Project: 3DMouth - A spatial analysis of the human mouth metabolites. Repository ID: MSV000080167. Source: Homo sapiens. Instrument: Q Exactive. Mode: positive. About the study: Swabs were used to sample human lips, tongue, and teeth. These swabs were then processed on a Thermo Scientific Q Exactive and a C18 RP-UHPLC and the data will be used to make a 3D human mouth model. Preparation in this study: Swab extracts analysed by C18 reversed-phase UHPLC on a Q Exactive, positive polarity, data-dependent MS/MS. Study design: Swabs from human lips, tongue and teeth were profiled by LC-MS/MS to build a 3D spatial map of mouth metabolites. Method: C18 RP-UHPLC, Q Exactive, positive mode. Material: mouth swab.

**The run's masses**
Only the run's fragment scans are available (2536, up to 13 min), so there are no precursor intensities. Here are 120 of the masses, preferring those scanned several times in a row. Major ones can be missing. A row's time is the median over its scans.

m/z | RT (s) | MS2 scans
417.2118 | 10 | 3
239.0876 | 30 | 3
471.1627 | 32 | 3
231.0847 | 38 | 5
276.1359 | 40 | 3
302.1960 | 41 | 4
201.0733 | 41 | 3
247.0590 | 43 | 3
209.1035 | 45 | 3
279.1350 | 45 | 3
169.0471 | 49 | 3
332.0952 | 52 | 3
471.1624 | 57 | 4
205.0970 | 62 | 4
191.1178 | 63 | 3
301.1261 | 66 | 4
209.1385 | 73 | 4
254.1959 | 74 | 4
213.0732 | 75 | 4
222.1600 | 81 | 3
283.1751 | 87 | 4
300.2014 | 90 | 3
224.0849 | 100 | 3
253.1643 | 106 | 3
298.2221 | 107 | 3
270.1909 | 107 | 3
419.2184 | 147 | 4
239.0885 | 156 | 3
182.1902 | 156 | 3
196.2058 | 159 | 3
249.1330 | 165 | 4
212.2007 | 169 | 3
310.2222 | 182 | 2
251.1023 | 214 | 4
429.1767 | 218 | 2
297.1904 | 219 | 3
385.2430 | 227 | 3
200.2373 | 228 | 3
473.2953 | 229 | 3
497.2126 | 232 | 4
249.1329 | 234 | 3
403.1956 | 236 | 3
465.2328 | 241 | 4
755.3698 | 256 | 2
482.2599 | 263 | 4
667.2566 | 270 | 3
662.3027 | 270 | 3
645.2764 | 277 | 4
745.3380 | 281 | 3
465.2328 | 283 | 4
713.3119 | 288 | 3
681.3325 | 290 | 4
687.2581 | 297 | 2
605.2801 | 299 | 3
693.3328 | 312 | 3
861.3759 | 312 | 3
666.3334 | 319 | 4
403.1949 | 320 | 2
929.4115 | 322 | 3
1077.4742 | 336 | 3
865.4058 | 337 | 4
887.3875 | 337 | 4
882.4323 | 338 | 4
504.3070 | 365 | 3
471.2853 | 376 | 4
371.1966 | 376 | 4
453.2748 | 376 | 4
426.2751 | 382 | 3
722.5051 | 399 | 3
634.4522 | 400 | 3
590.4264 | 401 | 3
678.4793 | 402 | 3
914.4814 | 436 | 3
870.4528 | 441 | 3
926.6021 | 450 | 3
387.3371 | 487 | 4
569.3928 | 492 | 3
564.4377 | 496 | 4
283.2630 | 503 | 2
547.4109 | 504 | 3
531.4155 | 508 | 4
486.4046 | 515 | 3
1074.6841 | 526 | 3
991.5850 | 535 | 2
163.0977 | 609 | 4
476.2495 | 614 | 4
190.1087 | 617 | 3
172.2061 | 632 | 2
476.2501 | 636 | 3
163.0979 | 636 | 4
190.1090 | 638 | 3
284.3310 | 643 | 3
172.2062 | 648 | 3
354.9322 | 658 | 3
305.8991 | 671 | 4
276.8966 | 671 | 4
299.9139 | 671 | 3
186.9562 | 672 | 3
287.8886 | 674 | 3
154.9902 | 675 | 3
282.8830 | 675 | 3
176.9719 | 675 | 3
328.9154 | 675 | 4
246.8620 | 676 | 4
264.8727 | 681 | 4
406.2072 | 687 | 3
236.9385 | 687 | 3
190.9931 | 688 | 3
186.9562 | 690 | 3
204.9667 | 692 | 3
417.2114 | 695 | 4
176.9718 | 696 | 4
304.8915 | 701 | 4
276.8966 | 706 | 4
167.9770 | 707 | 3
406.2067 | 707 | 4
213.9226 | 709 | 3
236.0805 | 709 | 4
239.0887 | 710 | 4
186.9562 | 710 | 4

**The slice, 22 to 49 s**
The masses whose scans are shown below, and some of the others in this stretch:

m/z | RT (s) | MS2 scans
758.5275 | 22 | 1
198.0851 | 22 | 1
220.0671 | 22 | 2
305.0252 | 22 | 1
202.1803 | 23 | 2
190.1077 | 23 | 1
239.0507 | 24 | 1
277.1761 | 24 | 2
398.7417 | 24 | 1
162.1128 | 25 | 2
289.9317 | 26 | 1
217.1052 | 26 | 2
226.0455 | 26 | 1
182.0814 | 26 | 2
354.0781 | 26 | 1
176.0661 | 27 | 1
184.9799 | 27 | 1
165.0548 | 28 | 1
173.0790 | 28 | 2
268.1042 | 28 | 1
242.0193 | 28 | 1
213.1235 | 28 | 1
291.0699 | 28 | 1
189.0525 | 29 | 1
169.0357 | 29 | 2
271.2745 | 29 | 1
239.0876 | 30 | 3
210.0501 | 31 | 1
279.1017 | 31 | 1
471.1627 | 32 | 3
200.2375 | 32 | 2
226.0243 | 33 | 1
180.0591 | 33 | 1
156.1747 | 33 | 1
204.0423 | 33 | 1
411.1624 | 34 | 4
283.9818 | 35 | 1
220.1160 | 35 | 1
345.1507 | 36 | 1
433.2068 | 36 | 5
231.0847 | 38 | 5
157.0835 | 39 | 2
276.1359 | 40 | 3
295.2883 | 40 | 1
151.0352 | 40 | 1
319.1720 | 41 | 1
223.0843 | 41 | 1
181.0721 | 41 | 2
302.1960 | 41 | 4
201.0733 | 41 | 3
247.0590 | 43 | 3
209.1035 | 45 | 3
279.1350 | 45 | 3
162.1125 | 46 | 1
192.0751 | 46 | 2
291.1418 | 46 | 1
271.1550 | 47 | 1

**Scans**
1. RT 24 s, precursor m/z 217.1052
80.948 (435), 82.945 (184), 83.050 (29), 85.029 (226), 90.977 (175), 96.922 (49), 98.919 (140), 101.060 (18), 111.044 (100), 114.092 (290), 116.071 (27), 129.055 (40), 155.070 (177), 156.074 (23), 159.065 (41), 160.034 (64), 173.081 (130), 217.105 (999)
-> No confident formula. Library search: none.

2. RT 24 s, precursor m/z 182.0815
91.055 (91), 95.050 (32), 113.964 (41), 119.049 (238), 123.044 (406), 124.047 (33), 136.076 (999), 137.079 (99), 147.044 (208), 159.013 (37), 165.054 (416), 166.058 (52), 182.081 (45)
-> Putatively Tyrosine (C9H11NO3, [M+H]+): NC(Cc1ccc(O)cc1)C(=O)O.
Peak formulas, by exact mass: 91.055 C7H7+ loss of C2H5NO3 | 95.050 C6H7O+ loss of C3H5NO2 | 119.049 C8H7O+ loss of CH5NO2 | 123.044 C7H7O2+ loss of C2H5NO | 136.076 C8H10NO+ loss of CH2O2 | 147.044 C9H7O2+ loss of H2O + NH3 | 165.054 C9H9O3+ loss of NH3 | 182.081 precursor

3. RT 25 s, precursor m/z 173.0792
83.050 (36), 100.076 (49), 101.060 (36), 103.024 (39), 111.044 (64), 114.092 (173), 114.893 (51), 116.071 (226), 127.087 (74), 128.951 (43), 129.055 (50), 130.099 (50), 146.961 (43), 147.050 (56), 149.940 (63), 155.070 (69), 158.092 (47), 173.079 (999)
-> By mass alone: 116.071 C5H10NO2+. No confident formula. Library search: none.

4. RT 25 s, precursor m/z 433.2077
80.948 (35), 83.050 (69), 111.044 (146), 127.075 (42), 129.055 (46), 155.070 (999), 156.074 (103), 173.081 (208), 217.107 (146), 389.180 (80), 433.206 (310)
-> Tentatively 1,4,7,14,17,20-hexaoxacyclohexacosane-8,13,21,26-tetrone, O=C1CCCCC(=O)OCCOCCOC(=O)CCCCC(=O)OCCOCCO1 (C20H32O10, [M+H]+). Estimated probability 0.67.
Possible structures for C20H32O10 [M+H]+ (probability): 1,4,7,14,17,20-hexaoxacyclohexacosane-8,13,21,26-tetrone, O=C1CCCCC(=O)OCCOCCOC(=O)CCCCC(=O)OCCOCCO1 (67%) | not listed (33%)
Peak formulas, by exact mass: 83.050 C5H7O+ | 111.044 C6H7O2+ | 127.075 C7H11O2+ | 129.055 C6H9O3+ | 389.180 C18H29O9+ loss of C2H4O | 433.206 precursor

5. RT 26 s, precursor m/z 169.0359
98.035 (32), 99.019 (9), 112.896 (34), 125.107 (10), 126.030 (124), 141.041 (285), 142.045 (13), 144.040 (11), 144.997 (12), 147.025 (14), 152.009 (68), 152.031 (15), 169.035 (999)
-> Level 2: Uric acid | C5H4N4O3 | [M+H]+ | O=c1[nH]c(=O)c2[nH]c(=O)[nH]c2[nH]1.
Peak formulas, by exact mass: 98.035 C3H4N3O+ loss of C2HNO2 | 99.019 C3H3N2O2+ loss of C2H2N2O | 126.030 C4H4N3O2+ loss of HNCO | 141.041 C4H5N4O2+ loss of CO | 169.035 precursor

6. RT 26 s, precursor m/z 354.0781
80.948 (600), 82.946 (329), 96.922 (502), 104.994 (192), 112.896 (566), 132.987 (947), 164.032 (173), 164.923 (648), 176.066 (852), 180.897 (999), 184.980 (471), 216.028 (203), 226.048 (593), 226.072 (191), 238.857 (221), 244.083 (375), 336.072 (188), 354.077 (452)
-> No confident formula. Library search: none.

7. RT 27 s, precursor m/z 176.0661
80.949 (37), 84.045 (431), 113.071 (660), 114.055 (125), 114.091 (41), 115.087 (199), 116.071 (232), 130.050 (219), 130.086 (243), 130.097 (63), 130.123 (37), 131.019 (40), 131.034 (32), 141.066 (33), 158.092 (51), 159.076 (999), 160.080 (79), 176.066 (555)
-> By mass alone: 130.050 C5H8NO3+, 113.071 C5H9N2O+. No confident formula. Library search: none.

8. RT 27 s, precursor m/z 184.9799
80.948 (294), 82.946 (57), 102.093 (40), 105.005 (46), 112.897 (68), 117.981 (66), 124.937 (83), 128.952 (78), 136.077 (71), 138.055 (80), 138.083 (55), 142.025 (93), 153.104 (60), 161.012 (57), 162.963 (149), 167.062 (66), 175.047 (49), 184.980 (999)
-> No confident formula. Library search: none.

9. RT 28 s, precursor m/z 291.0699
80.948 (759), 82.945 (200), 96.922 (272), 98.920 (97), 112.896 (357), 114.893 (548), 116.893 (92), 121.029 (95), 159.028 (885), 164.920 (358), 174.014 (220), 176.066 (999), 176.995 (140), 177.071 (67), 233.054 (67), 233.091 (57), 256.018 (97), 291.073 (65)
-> Mass differences fit C5H8O4 to 159.028. No confident formula. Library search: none.

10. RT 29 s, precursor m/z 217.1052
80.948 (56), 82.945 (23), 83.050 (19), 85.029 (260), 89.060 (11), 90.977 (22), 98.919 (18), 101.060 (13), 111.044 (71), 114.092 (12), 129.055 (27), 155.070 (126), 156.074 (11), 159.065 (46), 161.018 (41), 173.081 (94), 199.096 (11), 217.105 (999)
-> Ion formula probably C9H14N4NaO+. This scan alone may not settle the call.

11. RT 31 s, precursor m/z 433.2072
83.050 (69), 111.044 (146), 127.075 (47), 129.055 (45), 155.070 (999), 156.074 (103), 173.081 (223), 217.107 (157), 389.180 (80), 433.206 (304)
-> Tentatively 1,4,7,14,17,20-hexaoxacyclohexacosane-8,13,21,26-tetrone, O=C1CCCCC(=O)OCCOCCOC(=O)CCCCC(=O)OCCOCCO1 (C20H32O10, [M+H]+). Estimated probability 0.67.
Possible structures for C20H32O10 [M+H]+ (probability): 1,4,7,14,17,20-hexaoxacyclohexacosane-8,13,21,26-tetrone, O=C1CCCCC(=O)OCCOCCOC(=O)CCCCC(=O)OCCOCCO1 (67%) | not listed (33%)
Peak formulas, by exact mass: 83.050 C5H7O+ | 111.044 C6H7O2+ | 127.075 C7H11O2+ | 129.055 C6H9O3+ | 389.180 C18H29O9+ loss of C2H4O | 433.206 precursor

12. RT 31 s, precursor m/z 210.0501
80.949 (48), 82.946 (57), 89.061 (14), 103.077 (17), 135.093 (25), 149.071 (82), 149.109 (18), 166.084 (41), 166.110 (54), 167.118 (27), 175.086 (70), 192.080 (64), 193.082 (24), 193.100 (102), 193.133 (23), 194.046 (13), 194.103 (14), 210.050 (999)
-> By mass alone: 89.061 C4H9O2+. No confident formula. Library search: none.

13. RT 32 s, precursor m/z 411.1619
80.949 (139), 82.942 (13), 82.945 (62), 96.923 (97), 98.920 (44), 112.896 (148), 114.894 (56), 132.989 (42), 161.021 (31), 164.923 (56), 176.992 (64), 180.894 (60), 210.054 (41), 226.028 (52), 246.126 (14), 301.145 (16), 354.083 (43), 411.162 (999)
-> Ion formula probably C18H28NaO9+. Another ion of the same compound would help confirm this.

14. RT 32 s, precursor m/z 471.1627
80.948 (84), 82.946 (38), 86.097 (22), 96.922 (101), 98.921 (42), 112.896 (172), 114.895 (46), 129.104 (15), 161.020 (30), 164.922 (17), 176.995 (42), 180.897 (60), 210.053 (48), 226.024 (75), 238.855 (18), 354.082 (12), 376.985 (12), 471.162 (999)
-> By mass alone: 129.104 C6H13N2O+, 86.097 C5H12N+. No confident formula. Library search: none.

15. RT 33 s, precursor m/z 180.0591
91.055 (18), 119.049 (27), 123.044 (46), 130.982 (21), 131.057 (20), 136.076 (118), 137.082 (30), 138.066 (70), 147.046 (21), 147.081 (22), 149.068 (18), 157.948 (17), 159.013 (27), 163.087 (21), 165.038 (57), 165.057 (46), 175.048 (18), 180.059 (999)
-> By mass alone: 91.055 C7H7+. No confident formula. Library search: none.

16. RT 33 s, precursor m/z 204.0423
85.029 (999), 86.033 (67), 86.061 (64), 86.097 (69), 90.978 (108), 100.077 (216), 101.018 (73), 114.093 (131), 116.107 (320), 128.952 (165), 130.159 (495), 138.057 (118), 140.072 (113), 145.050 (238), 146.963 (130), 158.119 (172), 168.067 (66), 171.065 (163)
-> Ion formula probably C9H11KNO2+. Another ion of the same compound would help confirm this.

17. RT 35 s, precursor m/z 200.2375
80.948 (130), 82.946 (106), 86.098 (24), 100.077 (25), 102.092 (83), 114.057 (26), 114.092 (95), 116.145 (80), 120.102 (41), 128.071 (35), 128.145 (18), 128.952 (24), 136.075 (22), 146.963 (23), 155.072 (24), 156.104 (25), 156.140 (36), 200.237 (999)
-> Ion formula probably C13H30N+.

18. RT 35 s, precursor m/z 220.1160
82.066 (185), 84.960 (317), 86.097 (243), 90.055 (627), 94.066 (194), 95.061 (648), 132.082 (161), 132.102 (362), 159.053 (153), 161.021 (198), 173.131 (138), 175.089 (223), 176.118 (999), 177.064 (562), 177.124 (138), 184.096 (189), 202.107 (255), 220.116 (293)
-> Ion formula probably C9H18NO5+.

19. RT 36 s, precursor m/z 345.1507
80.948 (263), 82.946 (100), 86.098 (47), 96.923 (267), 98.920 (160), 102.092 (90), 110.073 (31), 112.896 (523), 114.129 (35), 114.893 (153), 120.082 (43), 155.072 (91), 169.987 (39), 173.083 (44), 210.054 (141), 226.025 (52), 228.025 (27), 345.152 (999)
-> The ion is C14H26NaO8+. Another ion of the same compound would help confirm this. Much of the strong signal is not assigned to this ion.

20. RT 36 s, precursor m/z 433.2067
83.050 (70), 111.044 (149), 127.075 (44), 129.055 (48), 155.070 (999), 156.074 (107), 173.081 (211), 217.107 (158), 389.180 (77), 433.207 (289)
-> Tentatively 1,4,7,14,17,20-hexaoxacyclohexacosane-8,13,21,26-tetrone, O=C1CCCCC(=O)OCCOCCOC(=O)CCCCC(=O)OCCOCCO1 (C20H32O10, [M+H]+). Estimated probability 0.67.
Possible structures for C20H32O10 [M+H]+ (probability): 1,4,7,14,17,20-hexaoxacyclohexacosane-8,13,21,26-tetrone, O=C1CCCCC(=O)OCCOCCOC(=O)CCCCC(=O)OCCOCCO1 (67%) | not listed (33%)
Peak formulas, by exact mass: 83.050 C5H7O+ | 111.044 C6H7O2+ | 127.075 C7H11O2+ | 129.055 C6H9O3+ | 389.180 C18H29O9+ loss of C2H4O | 433.207 precursor

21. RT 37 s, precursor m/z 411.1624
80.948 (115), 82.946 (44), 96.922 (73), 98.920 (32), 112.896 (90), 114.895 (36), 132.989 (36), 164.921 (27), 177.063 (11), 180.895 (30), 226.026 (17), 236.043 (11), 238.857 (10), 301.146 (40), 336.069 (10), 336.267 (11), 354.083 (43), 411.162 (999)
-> The ion is C18H28NaO9+. Another ion of the same compound would help confirm this.

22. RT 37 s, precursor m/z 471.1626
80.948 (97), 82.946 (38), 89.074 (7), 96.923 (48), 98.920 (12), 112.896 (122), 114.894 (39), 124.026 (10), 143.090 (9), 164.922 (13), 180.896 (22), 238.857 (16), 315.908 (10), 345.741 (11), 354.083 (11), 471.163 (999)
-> Ion formula probably C20H32KO10+. Another ion of the same compound would help confirm this.

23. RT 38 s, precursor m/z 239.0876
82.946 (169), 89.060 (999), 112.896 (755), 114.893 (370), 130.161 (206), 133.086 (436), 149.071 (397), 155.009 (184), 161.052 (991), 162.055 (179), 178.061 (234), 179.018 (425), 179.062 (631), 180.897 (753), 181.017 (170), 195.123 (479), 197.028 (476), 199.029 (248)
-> By mass alone: 89.060 C4H9O2+. No confident formula. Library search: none.

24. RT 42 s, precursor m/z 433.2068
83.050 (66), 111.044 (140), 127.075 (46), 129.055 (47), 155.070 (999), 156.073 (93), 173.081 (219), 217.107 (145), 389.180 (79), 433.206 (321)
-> Tentatively 1,4,7,14,17,20-hexaoxacyclohexacosane-8,13,21,26-tetrone, O=C1CCCCC(=O)OCCOCCOC(=O)CCCCC(=O)OCCOCCO1 (C20H32O10, [M+H]+). Estimated probability 0.67. Class: Carboxylic acids and derivatives.
Possible structures for C20H32O10 [M+H]+ (probability): 1,4,7,14,17,20-hexaoxacyclohexacosane-8,13,21,26-tetrone, O=C1CCCCC(=O)OCCOCCOC(=O)CCCCC(=O)OCCOCCO1 (67%) | not listed (33%)
Peak formulas, by exact mass: 83.050 C5H7O+ | 111.044 C6H7O2+ | 127.075 C7H11O2+ | 129.055 C6H9O3+ | 389.180 C18H29O9+ loss of C2H4O | 433.206 precursor

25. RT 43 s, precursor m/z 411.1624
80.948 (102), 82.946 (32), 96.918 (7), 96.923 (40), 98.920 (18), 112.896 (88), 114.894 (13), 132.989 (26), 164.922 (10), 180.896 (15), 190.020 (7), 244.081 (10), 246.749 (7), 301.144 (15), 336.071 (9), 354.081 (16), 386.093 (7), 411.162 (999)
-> The ion is C18H28NaO9+. Another ion of the same compound would help confirm this.

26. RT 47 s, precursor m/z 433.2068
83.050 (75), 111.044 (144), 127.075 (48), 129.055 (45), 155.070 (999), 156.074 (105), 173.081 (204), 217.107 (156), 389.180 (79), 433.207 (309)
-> Tentatively 1,4,7,14,17,20-hexaoxacyclohexacosane-8,13,21,26-tetrone, O=C1CCCCC(=O)OCCOCCOC(=O)CCCCC(=O)OCCOCCO1 (C20H32O10, [M+H]+). Estimated probability 0.67.
Possible structures for C20H32O10 [M+H]+ (probability): 1,4,7,14,17,20-hexaoxacyclohexacosane-8,13,21,26-tetrone, O=C1CCCCC(=O)OCCOCCOC(=O)CCCCC(=O)OCCOCCO1 (67%) | not listed (33%)
Peak formulas, by exact mass: 83.050 C5H7O+ | 111.044 C6H7O2+ | 127.075 C7H11O2+ | 129.055 C6H9O3+ | 389.180 C18H29O9+ loss of C2H4O | 433.207 precursor

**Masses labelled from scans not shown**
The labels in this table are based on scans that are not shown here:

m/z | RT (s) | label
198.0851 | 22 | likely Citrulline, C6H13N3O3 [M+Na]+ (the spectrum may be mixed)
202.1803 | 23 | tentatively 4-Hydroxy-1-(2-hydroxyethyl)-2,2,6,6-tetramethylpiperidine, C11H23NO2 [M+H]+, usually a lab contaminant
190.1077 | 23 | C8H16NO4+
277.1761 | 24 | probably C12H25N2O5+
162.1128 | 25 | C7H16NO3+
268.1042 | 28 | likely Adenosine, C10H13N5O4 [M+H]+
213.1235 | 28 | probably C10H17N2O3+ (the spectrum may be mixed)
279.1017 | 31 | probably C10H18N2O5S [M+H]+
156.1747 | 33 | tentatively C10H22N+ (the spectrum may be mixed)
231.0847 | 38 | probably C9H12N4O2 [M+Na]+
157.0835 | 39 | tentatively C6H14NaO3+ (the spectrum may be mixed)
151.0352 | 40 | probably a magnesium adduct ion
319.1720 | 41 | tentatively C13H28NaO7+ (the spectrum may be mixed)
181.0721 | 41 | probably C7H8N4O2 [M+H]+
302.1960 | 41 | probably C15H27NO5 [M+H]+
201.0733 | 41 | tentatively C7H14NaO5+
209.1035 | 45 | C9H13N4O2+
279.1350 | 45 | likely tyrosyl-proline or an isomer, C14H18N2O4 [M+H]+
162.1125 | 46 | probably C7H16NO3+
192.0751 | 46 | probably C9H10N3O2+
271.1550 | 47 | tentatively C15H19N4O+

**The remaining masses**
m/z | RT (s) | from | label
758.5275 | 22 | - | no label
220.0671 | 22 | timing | probably [M+2Na-H]+ of the molecule that gives 198.0851 (likely Citrulline)
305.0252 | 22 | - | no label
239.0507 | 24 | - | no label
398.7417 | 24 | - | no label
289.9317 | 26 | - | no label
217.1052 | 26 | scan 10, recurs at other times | tentatively C9H14N4NaO+ (perhaps background, or a peak's tail)
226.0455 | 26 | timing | probably [M+2Na-H]+ of the molecule that gives 182.0814 (putatively Tyrosine)
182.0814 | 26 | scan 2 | putatively Tyrosine, C9H11NO3 [M+H]+
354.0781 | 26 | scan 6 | no label
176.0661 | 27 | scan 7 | no label
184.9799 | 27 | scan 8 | no label
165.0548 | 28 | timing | probably [M+H-NH3]+ of the molecule that gives 182.0814 (putatively Tyrosine)
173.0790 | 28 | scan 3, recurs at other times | no label (perhaps background, or a peak's tail)
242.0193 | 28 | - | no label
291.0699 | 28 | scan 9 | no label
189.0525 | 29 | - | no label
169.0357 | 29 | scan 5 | putatively Uric acid, C5H4N4O3 [M+H]+
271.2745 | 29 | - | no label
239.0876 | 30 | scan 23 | no label
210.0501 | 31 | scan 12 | no label
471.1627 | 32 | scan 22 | tentatively C20H32KO10+
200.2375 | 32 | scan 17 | tentatively C13H30N+
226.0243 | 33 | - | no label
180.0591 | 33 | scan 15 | no label
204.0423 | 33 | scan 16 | tentatively C9H11KNO2+
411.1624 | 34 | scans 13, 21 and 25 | tentatively C18H28NaO9+
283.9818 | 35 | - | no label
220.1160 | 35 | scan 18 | tentatively C9H18NO5+
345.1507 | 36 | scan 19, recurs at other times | probably C14H26NaO8+ (the spectrum may be mixed) (perhaps background, or a peak's tail)
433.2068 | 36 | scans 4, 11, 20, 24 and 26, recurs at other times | tentatively 1,4,7,14,17,20-hexaoxacyclohexacosane-8,13,21,26-tetrone, C20H32O10 [M+H]+, usually a lab contaminant (perhaps background, or a peak's tail)
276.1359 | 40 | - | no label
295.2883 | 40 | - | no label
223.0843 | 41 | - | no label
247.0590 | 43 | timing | probably [M+K]+ of the molecule that gives 231.0847 (C9H12N4O2)
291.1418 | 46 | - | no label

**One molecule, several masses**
- At 22 s, 2 masses probably come from one molecule, likely Citrulline (C6H13N3O3): 198.0851 [M+Na]+ and 220.0671 [M+2Na-H]+.
- At 26 s, 3 masses probably come from one molecule, putatively Tyrosine (C9H11NO3): 182.0814 [M+H]+, 226.0455 [M+2Na-H]+ and 165.0548 [M+H-NH3]+.
- At 38 s, 2 masses probably come from one molecule, C9H12N4O2: 231.0847 [M+Na]+ and 247.0590 [M+K]+.